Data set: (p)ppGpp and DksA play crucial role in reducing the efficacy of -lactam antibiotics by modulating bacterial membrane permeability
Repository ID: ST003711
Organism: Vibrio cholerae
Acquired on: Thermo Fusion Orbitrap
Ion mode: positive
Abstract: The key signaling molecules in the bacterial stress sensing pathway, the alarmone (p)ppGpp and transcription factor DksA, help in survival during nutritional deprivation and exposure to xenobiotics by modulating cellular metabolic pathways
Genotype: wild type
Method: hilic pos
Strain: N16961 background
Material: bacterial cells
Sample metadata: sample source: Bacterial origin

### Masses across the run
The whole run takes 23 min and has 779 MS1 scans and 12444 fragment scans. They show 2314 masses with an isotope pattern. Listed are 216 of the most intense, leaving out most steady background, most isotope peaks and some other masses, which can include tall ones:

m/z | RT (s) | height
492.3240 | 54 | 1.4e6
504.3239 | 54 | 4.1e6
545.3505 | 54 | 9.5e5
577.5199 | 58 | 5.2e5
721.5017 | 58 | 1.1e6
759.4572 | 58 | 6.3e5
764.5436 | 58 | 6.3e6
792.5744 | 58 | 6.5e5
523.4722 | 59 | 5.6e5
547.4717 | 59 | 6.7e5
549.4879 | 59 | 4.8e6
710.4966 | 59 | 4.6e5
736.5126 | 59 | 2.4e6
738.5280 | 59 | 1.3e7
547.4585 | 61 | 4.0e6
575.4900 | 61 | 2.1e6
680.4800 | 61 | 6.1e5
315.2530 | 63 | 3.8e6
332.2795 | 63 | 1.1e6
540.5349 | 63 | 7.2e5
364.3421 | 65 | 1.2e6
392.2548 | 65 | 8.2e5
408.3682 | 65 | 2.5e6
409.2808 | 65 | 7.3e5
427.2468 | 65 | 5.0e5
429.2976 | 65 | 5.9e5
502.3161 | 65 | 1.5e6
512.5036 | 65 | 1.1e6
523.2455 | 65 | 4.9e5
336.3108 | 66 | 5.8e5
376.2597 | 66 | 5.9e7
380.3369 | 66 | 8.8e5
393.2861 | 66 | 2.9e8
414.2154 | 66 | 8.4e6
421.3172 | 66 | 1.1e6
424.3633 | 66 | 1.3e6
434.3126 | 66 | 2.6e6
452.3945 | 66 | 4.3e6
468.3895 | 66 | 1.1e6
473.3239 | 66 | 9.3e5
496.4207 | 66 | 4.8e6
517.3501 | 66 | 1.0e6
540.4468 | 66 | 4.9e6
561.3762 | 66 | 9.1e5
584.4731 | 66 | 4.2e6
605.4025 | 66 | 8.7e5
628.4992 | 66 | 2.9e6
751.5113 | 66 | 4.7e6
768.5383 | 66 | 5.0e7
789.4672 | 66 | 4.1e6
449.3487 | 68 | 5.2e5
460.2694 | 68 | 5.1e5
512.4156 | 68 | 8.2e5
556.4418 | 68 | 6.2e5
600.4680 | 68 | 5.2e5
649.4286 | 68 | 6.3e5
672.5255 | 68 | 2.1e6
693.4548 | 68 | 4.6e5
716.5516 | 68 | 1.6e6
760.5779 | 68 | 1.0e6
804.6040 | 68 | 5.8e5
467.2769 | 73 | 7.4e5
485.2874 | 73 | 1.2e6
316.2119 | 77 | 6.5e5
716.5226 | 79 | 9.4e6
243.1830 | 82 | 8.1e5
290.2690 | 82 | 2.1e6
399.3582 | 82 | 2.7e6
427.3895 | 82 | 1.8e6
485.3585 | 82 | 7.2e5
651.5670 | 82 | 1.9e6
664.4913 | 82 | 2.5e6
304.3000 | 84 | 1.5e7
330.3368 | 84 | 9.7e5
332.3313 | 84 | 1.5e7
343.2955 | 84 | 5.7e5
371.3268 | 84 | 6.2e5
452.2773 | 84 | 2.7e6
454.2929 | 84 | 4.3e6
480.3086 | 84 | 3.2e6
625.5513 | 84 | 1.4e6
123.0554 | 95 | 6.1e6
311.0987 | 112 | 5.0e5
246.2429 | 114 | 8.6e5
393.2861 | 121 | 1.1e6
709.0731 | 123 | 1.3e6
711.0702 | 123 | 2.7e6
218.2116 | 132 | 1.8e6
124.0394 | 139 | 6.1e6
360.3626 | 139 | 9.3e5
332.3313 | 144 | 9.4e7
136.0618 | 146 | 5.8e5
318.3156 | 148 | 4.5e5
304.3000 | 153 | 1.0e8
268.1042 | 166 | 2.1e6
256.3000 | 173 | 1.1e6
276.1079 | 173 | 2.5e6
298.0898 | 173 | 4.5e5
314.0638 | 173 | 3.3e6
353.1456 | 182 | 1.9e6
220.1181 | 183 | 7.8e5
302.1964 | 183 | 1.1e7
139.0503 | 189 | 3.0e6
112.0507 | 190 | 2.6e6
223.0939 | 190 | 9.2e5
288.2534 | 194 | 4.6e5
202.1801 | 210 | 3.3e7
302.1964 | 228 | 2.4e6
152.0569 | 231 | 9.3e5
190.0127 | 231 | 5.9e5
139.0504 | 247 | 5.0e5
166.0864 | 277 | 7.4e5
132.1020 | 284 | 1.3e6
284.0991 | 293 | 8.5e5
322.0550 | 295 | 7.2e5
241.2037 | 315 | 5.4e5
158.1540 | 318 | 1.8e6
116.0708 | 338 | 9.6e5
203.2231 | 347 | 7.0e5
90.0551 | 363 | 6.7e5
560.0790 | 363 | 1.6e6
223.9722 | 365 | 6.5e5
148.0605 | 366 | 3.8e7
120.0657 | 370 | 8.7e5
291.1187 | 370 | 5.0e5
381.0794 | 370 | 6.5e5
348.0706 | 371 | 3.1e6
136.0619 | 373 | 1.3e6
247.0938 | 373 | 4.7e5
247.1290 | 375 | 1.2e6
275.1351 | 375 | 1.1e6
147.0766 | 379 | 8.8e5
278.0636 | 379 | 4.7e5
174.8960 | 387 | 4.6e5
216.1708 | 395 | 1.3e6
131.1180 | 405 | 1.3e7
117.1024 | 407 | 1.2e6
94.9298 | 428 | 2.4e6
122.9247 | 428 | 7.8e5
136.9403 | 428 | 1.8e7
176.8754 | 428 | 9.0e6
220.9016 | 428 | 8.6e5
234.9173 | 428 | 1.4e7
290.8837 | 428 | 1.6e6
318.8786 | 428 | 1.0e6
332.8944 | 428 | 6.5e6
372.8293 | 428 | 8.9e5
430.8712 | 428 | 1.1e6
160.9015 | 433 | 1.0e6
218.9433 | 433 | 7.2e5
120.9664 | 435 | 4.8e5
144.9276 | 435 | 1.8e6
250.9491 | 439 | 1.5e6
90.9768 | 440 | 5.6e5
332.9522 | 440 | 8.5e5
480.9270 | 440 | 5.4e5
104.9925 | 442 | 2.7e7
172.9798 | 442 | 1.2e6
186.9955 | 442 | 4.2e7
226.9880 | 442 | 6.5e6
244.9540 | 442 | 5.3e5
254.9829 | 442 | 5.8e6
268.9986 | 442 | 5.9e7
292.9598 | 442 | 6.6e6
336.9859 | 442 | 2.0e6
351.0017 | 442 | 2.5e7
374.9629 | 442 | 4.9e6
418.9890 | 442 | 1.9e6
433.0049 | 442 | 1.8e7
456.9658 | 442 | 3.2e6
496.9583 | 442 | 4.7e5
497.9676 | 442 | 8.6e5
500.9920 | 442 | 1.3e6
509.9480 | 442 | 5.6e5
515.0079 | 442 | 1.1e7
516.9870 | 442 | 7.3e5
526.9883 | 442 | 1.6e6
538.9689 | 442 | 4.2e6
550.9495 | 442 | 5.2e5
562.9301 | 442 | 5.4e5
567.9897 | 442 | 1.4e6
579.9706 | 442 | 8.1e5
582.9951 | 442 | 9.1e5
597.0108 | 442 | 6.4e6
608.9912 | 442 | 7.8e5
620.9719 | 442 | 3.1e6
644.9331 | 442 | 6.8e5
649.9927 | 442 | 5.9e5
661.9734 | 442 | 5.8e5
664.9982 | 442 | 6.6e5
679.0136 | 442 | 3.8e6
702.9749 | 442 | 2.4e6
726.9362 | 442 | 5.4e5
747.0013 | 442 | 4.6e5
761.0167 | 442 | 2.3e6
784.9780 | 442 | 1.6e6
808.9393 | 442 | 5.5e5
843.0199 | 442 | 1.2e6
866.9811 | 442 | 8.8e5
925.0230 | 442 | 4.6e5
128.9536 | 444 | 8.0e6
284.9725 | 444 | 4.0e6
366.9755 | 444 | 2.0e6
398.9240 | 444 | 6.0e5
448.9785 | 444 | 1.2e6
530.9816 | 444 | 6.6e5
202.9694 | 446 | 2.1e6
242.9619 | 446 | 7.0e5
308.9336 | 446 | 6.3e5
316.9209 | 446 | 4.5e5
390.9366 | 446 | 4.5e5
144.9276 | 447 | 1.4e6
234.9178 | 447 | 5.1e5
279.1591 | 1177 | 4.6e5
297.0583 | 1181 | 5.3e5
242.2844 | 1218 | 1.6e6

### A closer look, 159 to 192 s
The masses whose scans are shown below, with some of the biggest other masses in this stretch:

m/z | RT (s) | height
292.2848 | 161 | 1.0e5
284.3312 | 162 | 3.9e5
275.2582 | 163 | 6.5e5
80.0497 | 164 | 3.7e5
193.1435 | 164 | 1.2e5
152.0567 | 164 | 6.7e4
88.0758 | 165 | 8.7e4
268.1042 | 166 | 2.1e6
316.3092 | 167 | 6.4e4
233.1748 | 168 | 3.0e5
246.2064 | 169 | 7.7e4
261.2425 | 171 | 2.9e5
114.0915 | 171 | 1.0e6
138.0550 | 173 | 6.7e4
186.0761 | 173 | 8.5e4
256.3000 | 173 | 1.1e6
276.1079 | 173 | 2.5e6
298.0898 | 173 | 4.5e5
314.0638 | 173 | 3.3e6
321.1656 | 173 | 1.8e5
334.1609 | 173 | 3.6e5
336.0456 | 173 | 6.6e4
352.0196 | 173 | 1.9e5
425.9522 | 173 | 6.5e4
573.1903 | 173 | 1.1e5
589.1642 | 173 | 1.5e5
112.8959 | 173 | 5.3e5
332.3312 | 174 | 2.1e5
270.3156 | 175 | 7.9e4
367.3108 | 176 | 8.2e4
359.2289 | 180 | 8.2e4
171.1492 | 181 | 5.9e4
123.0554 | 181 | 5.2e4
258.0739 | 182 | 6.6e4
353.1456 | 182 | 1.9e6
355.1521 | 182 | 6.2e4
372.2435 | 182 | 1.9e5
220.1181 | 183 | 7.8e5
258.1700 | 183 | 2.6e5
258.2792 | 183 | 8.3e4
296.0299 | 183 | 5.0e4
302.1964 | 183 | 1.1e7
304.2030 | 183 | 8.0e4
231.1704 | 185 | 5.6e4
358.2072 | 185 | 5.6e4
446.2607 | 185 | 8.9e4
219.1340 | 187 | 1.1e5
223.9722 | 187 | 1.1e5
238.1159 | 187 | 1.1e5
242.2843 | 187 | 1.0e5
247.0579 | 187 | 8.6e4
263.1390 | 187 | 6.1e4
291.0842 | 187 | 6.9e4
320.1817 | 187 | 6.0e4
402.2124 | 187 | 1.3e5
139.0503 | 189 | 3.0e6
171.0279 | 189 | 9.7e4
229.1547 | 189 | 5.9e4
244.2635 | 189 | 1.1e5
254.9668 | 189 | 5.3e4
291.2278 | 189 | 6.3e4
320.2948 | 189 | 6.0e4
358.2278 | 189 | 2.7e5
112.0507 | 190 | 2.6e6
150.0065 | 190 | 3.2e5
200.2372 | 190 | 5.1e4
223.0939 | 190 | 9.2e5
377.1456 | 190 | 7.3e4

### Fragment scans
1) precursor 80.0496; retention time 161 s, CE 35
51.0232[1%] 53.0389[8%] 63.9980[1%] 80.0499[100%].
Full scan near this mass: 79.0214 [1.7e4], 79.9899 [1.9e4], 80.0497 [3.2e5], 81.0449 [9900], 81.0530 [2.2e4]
Composition C5H6N+; not identified further. Possibly formed in the source. Confidence 1.00.
Annotated peaks:
m/z 51.0232 C4H3+ (CH3N lost)
m/z 53.0389 C4H5+ (HCN lost)
m/z 80.0499 precursor

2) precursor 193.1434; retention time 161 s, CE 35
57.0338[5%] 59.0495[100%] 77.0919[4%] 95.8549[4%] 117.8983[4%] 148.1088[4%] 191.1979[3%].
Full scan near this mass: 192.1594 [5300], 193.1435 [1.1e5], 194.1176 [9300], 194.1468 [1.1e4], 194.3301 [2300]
Ion C9H21O4+, likely [M+H]+ of C9H20O4; structure open. Confidence 0.97. Class: Organooxygen compounds.
Annotated peaks:
m/z 57.0338 C3H5O+
m/z 59.0495 C3H7O+
Candidates for C9H20O4 [M+H]+, with the chance of each:
2-[2-(2-hydroxypropoxy)propoxy]propan-1-ol, CC(O)COC(C)COC(C)CO, p=0.19
1-[2-(2-hydroxypropoxy)propoxy]propan-2-ol, CC(O)COCC(C)OCC(C)O, p=0.10
3-[3-(3-hydroxypropoxy)propoxy]propan-1-ol, OCCCOCCCOCCCO, p=0.07
something else, p=0.64

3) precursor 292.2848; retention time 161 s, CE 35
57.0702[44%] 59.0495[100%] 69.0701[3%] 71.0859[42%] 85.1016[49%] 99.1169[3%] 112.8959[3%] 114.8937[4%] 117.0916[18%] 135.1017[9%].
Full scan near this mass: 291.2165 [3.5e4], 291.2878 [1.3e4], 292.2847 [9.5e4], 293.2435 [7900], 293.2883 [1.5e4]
Ion C16H38NO3+, likely [M+NH4]+ of C16H34O3; structure open. Confidence 0.95.
Annotated peaks:
m/z 57.0702 C4H9+
m/z 59.0495 C3H7O+
m/z 71.0859 C5H11+
m/z 85.1016 C6H13+
m/z 117.0916 C6H13O2+
m/z 135.1017 C6H15O3+

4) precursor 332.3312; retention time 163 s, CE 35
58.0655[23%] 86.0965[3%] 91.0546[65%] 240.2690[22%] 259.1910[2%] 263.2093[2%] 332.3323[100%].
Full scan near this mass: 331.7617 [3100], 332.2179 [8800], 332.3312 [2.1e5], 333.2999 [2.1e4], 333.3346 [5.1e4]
Composition C23H42N+; not identified further. Confidence 1.00. Class: Benzene and substituted derivatives.
Annotated peaks:
m/z 58.0655 C3H8N+
m/z 86.0965 C5H12N+
m/z 91.0546 C7H7+
m/z 240.2690 C16H34N+ (C7H8 lost)
m/z 332.3323 precursor

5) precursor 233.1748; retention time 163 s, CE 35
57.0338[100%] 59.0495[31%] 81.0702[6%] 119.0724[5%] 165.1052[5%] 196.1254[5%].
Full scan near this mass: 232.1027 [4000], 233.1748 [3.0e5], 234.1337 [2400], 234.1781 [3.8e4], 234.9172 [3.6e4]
Composition C12H25O4+; not identified further. Confidence 0.98.
Annotated peaks:
m/z 57.0338 C3H5O+
m/z 59.0495 C3H7O+
m/z 81.0702 C6H9+
Candidates, with the chance of each:
C=CCOCC(C)OCC(C)OCC(C)O as [M+H]+, p=0.05
Tetrapropylene glycol, CC(O)COC(C)COC(C)COC(C)CO as [M+H-H2O]+, p=0.05
something else, p=0.90

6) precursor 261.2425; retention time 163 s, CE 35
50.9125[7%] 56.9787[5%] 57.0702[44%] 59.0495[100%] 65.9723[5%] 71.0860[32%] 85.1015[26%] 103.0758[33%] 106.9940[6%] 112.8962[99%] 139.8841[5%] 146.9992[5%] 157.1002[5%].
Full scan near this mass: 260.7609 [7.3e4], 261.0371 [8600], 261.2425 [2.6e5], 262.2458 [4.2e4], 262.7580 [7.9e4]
Ion C15H33O3+, likely [M+H]+ of C15H32O3; structure open. Confidence 0.96. Class: Organooxygen compounds.
Annotated peaks:
m/z 57.0702 C4H9+
m/z 59.0495 C3H7O+
m/z 71.0860 C5H11+
m/z 85.1015 C6H13+
m/z 103.0758 C5H11O2+
Candidates for C15H32O3 [M+H]+, with the chance of each:
1-[2-(2-methoxyethoxy)ethoxy]decane, CCCCCCCCCCOCCOCCOC, p=0.45
something else, p=0.55

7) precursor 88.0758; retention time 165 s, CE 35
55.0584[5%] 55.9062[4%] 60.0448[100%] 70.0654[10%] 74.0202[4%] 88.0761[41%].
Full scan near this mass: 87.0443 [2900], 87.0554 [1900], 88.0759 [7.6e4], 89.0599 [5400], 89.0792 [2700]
Ion C4H10NO+, likely [M+H]+ of C4H9NO; structure open. Confidence 0.77.
Annotated peaks:
m/z 60.0448 C2H6NO+ (C2H4 lost)
m/z 70.0654 C4H8N+ (H2O lost)
m/z 88.0761 precursor
Candidates for C4H9NO [M+H]+, with the chance of each:
N-ethylacetamide, CCNC(C)=O, p=0.15
Butyramide, CCCC(N)=O, p=0.08
something else, p=0.77

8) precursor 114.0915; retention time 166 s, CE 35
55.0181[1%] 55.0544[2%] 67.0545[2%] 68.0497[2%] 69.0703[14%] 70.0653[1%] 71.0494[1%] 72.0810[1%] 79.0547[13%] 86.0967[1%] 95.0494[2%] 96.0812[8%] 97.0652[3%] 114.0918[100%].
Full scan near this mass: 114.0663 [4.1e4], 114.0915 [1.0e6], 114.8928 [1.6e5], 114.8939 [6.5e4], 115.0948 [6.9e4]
Composition C6H12NO+; not identified further. Confidence 1.00.
Annotated peaks:
m/z 55.0181 C3H3O+ (C3H9N lost)
m/z 55.0544 C4H7+ (C2H5NO lost)
m/z 67.0545 C5H7+ (CH5NO lost)
m/z 68.0497 C4H6N+ (C2H6O lost)
m/z 69.0703 C5H9+ (CH3NO lost)
m/z 70.0653 C4H8N+ (C2H4O lost)
m/z 71.0494 C4H7O+ (C2H5N lost)
m/z 72.0810 C4H10N+ (C2H2O lost)
m/z 79.0547 C6H7+ (H2O + NH3 lost)
m/z 86.0967 C5H12N+ (CO lost)
m/z 96.0812 C6H10N+ (H2O lost)
m/z 97.0652 C6H9O+ (NH3 lost)
m/z 114.0918 precursor

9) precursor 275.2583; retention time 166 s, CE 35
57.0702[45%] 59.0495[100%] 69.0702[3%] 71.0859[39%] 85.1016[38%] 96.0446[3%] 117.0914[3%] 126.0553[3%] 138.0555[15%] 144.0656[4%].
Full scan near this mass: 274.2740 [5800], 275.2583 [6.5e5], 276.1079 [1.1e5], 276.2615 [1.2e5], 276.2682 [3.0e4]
Ion C16H35O3+, likely [M+H]+ of C16H34O3; structure open. Confidence 0.97.
Annotated peaks:
m/z 57.0702 C4H9+
m/z 59.0495 C3H7O+
m/z 71.0859 C5H11+
m/z 85.1016 C6H13+
Candidates for C16H34O3 [M+H]+, with the chance of each:
1-(1-decoxypropan-2-yloxy)propan-2-ol, CCCCCCCCCCOCC(C)OCC(C)O, p=0.11
CC(C)CCCC(C)CCOCC(C)OCC(C)O (in silico), p=0.08
something else, p=0.81

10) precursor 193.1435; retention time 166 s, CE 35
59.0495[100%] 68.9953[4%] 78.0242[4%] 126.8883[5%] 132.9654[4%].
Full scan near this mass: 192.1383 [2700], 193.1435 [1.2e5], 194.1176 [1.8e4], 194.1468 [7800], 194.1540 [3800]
Composition C9H21O4+; not identified further. Confidence 0.97.
Annotated peaks:
m/z 59.0495 C3H7O+

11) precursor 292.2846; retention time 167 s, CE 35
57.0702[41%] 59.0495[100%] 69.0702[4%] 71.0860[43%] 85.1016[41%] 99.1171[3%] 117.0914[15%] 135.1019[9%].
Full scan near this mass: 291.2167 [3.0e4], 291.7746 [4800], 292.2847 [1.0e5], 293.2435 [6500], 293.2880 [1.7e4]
Ion C16H38NO3+, likely [M+NH4]+ of C16H34O3; structure open. Confidence 0.95.
Annotated peaks:
m/z 57.0702 C4H9+
m/z 59.0495 C3H7O+
m/z 71.0860 C5H11+
m/z 85.1016 C6H13+
m/z 117.0914 C6H13O2+
m/z 135.1019 C6H15O3+

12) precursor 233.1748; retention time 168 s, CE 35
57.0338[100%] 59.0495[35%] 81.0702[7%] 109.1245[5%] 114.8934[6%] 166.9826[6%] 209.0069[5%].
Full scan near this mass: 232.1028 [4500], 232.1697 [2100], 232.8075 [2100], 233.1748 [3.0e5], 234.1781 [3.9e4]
Composition C12H25O4+; not identified further. Confidence 0.98.
Annotated peaks:
m/z 57.0338 C3H5O+
m/z 59.0495 C3H7O+
m/z 81.0702 C6H9+
Candidates, with the chance of each:
C=CCOCC(C)OCC(C)OCC(C)O as [M+H]+, p=0.05
Tetrapropylene glycol, CC(O)COC(C)COC(C)COC(C)CO as [M+H-H2O]+, p=0.05
something else, p=0.90

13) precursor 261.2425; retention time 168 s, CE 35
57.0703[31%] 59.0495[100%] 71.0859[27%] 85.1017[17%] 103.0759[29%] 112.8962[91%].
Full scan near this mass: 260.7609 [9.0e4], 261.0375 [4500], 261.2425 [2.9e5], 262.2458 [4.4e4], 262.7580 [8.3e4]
Ion C15H33O3+, likely [M+H]+ of C15H32O3; structure open. Confidence 0.97. Class: Organooxygen compounds.
Annotated peaks:
m/z 57.0703 C4H9+
m/z 59.0495 C3H7O+
m/z 71.0859 C5H11+
m/z 85.1017 C6H13+
m/z 103.0759 C5H11O2+
Candidates for C15H32O3 [M+H]+, with the chance of each:
1-[2-(2-methoxyethoxy)ethoxy]decane, CCCCCCCCCCOCCOCCOC, p=0.45
something else, p=0.55

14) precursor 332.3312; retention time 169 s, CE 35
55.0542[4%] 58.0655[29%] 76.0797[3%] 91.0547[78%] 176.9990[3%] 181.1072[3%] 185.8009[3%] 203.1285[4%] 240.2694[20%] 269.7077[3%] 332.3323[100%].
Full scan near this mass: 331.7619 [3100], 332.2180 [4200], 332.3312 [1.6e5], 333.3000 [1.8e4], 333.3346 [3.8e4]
Composition C23H42N+; not identified further. Confidence 1.00. Class: Benzene and substituted derivatives.
Annotated peaks:
m/z 55.0542 C4H7+
m/z 58.0655 C3H8N+
m/z 91.0547 C7H7+
m/z 240.2694 C16H34N+ (C7H8 lost)
m/z 332.3323 precursor

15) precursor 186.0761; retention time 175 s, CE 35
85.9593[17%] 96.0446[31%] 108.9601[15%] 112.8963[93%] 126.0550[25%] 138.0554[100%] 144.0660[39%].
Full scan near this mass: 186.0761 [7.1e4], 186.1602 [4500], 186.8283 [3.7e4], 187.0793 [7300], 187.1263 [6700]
Composition C8H12NO4+; not identified further. Confidence 1.00.
Annotated peaks:
m/z 96.0446 C5H6NO+ (C3H6O3 lost)
m/z 126.0550 C6H8NO2+ (C2H4O2 lost)
m/z 138.0554 C7H8NO2+ (CH4O2 lost)
m/z 144.0660 C6H10NO3+ (C2H2O lost)
Candidates for C8H13NO5 [M+H-H2O]+, with the chance of each:
CC(=O)NC1C2OCC(O2)C(O)C1O, p=0.10
CC(=O)NC1=CC(O)C(CO)OC1O, p=0.06
2-Acetamidoglucal, CC(=O)NC1=COC(CO)C(O)C1O, p=0.06
something else, p=0.78

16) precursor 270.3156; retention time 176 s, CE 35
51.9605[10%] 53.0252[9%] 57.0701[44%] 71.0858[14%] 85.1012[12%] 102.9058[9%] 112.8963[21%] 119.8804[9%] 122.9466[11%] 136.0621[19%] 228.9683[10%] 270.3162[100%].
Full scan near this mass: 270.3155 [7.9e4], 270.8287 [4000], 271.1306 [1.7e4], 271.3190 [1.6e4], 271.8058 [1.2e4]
Ion formula probably C18H40N+.

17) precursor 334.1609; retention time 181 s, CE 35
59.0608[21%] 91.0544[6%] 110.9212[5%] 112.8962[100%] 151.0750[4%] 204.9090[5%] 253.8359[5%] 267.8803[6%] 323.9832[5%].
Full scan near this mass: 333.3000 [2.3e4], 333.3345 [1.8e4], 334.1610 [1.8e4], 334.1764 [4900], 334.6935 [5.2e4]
Small ions: 91.0544 C7H7+, 59.0608 C2H7N2+. The spectrum may be mixed.

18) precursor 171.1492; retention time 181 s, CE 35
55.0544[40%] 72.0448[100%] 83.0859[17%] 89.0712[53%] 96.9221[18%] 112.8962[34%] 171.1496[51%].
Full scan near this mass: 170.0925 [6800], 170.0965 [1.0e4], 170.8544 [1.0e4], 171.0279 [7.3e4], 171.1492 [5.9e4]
[M+H]+ of C9H18N2O; best candidate, uncertain: 3-Cyclohexyl-1,1-dimethylurea, CN(C)C(=O)NC1CCCCC1. Confidence 0.60. The spectrum may be mixed.
Annotated peaks:
m/z 55.0544 C4H7+
m/z 72.0448 C3H6NO+ (C6H13N lost)
m/z 83.0859 C6H11+ (C3H8N2O lost)
m/z 89.0712 C3H9N2O+ (C6H10 lost)
m/z 171.1496 precursor
Candidates for C9H18N2O [M+H]+, with the chance of each:
3-Cyclohexyl-1,1-dimethylurea, CN(C)C(=O)NC1CCCCC1, p=0.60
N,N,4,4,6-pentamethyl-5,6-dihydro-1,3-oxazin-2-amine, CC1CC(C)(C)N=C(N(C)C)O1, p=0.05
something else, p=0.35

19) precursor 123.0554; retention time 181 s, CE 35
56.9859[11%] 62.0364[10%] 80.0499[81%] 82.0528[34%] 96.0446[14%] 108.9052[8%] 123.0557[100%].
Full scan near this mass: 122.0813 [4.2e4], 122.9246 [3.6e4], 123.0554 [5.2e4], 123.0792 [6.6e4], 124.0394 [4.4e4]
Likely Nicotinamide, NC(=O)c1cccnc1 (C6H6N2O, [M+H]+). Confidence 0.84. Class: Pyridines and derivatives. The spectrum may be mixed.
Annotated peaks:
m/z 80.0499 C5H6N+ (HNCO lost)
m/z 96.0446 C5H6NO+ (HCN lost)
m/z 123.0557 precursor
Candidates for C6H6N2O [M+H]+, with the chance of each:
Nicotinamide, NC(=O)c1cccnc1, p=0.84
something else, p=0.16

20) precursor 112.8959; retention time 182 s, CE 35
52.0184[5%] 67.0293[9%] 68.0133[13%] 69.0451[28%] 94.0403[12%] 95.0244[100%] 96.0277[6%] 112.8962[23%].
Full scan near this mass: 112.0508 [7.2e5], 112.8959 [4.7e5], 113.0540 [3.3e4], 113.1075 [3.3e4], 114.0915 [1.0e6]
Unknown.

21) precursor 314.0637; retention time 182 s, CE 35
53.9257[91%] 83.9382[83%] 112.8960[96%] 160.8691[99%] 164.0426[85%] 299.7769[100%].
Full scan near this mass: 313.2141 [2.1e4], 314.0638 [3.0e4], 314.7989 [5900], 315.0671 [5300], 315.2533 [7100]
Ion formula probably C11H17KNO7+. This ion alone may not settle the call. Much of the strong signal is not assigned to this ion.

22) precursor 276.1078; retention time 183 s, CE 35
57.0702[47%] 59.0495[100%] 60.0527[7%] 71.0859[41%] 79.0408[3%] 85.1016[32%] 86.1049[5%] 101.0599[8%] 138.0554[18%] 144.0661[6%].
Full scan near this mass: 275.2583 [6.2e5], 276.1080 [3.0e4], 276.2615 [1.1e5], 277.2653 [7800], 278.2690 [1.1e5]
Appears at about the same time as scan 21, and the two masses fit one molecule, C11H17NO7, as [M+K]+ there and [M+H]+ here. The ion is then C11H18NO7+.
Annotated peaks:
m/z 57.0702 C4H9+
m/z 59.0495 C3H7O+
m/z 71.0859 C5H11+
m/z 85.1016 C6H13+
m/z 101.0599 C5H9O2+
m/z 138.0554 C7H8NO2+
m/z 144.0661 C6H10NO3+
Candidates, with the chance of each:
CC(O)=NC1C2OCC(O2)C(O)C1OC(C)C(=O)O as [M+H]+, p=0.24
N-Acetylmuramic Acid, CC(=O)NC1C(O)OC(CO)C(O)C1OC(C)C(=O)O as [M+H-H2O]+, p=0.21
C=CC(=O)N(C(C)=O)C1C(O)OC(CO)C(O)C1O as [M+H]+, p=0.04
something else, p=0.51

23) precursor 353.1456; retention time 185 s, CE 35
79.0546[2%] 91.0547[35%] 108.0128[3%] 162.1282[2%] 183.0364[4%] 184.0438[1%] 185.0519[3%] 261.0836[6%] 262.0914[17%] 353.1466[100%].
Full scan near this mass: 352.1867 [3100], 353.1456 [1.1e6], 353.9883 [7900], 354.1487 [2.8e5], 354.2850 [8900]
[M]+ of Benzyltriphenylphosphonium (C25H22P); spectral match. c1cccc([P+](Cc2ccccc2)(c2ccccc2)c2ccccc2)c1.
Annotated peaks:
m/z 183.0364 C12H8P+
m/z 185.0519 C12H10P+
m/z 261.0836 C18H14P+ (C7H8 lost)
m/z 262.0914 C18H15P+•
m/z 353.1466 precursor

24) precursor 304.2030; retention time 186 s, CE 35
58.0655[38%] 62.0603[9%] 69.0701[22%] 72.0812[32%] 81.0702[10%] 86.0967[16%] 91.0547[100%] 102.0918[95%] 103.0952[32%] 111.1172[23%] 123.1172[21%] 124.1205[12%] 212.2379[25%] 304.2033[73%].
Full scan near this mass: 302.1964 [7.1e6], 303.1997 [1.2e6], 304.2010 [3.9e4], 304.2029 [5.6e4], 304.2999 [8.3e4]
Ion C15H28NO5+, likely [M+H]+ of C15H27NO5; structure open. The selected precursor is its M+2 isotope peak. Confidence 0.72. The spectrum may be mixed.

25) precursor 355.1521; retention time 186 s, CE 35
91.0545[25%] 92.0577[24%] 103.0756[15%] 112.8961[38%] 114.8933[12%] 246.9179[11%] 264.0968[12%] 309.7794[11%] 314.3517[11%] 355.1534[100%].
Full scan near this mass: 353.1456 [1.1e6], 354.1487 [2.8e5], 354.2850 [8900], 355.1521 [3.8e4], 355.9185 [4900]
Ion formula probably C25H22P+. The selected precursor is its M+2 isotope peak.

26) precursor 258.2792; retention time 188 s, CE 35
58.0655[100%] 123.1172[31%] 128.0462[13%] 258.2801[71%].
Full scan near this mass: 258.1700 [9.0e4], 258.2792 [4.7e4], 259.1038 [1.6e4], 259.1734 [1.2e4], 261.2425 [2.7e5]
Composition C16H36NO+; not identified further. Confidence 0.98.
Annotated peaks:
m/z 58.0655 C3H8N+
m/z 123.1172 C9H15+
m/z 258.2801 precursor

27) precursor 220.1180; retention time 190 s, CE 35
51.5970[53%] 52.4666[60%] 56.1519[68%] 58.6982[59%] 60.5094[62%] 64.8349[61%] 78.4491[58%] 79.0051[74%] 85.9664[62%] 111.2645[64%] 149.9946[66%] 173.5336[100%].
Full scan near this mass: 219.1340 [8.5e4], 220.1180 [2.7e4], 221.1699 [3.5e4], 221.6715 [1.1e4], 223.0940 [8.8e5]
Ion formula probably C9H18NO5+. Much of the strong signal is not assigned to this ion.

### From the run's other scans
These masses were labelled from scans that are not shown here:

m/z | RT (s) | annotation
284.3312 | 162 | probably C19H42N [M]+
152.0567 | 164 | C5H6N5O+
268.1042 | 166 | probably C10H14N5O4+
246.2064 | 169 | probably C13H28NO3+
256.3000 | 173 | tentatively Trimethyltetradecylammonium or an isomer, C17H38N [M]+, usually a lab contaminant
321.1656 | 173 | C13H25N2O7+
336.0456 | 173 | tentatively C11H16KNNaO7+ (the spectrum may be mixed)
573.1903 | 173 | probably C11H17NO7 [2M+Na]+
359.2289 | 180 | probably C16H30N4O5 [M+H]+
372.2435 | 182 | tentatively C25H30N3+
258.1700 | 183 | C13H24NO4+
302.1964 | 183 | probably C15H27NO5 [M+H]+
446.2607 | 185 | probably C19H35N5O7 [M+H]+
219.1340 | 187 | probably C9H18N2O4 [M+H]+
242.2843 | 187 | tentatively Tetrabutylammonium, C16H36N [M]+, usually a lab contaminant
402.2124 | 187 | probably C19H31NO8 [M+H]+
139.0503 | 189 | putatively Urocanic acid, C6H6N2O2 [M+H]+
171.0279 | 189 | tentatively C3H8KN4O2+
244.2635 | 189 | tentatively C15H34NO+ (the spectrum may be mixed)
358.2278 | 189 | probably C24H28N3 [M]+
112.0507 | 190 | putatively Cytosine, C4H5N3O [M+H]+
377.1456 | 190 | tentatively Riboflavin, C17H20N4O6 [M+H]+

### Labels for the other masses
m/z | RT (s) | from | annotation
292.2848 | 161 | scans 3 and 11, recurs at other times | probably C16H34O3 [M+NH4]+ (perhaps background, or a peak's tail)
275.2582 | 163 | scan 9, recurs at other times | probably C16H34O3 [M+H]+ (perhaps background, or a peak's tail)
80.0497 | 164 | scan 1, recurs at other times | C5H6N+ (perhaps background, or a peak's tail)
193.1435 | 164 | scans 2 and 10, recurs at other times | probably C9H20O4 [M+H]+ (perhaps background, or a peak's tail)
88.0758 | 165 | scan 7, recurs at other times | probably C4H9NO [M+H]+ (perhaps background, or a peak's tail)
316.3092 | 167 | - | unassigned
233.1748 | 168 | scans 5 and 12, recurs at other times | C12H25O4+ (perhaps background, or a peak's tail)
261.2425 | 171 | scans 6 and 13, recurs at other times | probably C15H32O3 [M+H]+ (perhaps background, or a peak's tail)
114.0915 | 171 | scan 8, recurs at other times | C6H12NO+ (perhaps background, or a peak's tail)
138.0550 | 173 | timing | probably an in-source fragment of the molecule that gives 186.0761 (C8H12NO4+)
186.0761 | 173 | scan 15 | C8H12NO4+
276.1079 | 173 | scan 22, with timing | probably [M+H]+ of the molecule that gives 573.1903 (C11H17NO7)
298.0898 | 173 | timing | probably [M+Na]+ of the molecule that gives 573.1903 (C11H17NO7)
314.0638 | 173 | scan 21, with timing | probably [M+K]+ of the molecule that gives 573.1903 (C11H17NO7)
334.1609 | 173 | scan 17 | unassigned
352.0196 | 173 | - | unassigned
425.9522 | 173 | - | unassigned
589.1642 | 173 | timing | probably [2M+K]+ of the molecule that gives 573.1903 (C11H17NO7)
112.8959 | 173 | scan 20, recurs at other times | unassigned (perhaps background, or a peak's tail)
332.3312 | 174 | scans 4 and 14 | C23H42N+
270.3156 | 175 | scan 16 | tentatively C18H40N+
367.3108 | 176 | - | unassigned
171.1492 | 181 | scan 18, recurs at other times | tentatively 3-Cyclohexyl-1,1-dimethylurea, C9H18N2O [M+H]+ (the spectrum may be mixed) (perhaps background, or a peak's tail)
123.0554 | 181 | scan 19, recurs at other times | likely Nicotinamide, C6H6N2O [M+H]+ (the spectrum may be mixed) (perhaps background, or a peak's tail)
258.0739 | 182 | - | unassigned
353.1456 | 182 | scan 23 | putatively Benzyltriphenylphosphonium, C25H22P [M]+, usually a lab contaminant
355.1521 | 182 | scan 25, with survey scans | probably an isotope peak of 353.1456
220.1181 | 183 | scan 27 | tentatively C9H18NO5+ (the spectrum may be mixed)
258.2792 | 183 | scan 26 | C16H36NO+
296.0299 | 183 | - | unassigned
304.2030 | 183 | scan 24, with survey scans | probably an isotope peak of 302.1964
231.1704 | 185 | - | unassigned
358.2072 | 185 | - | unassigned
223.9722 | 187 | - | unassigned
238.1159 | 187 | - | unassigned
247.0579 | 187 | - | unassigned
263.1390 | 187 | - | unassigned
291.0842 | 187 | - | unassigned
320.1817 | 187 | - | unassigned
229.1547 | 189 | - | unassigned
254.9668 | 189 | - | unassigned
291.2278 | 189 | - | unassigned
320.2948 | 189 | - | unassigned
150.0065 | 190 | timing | probably [M+K]+ of the molecule that gives 112.0507 (putatively Cytosine)
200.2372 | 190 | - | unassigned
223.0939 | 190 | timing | probably [2M+H]+ of the molecule that gives 112.0507 (putatively Cytosine)

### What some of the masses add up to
- At 173 s, 5 masses probably come from one molecule, C11H17NO7: 573.1903 [2M+Na]+, 276.1079 [M+H]+, 298.0898 [M+Na]+, 314.0638 [M+K]+ and 589.1642 [2M+K]+.
- At 190 s, 3 masses probably come from one molecule, putatively Cytosine (C4H5N3O): 112.0507 [M+H]+, 150.0065 [M+K]+ and 223.0939 [2M+H]+.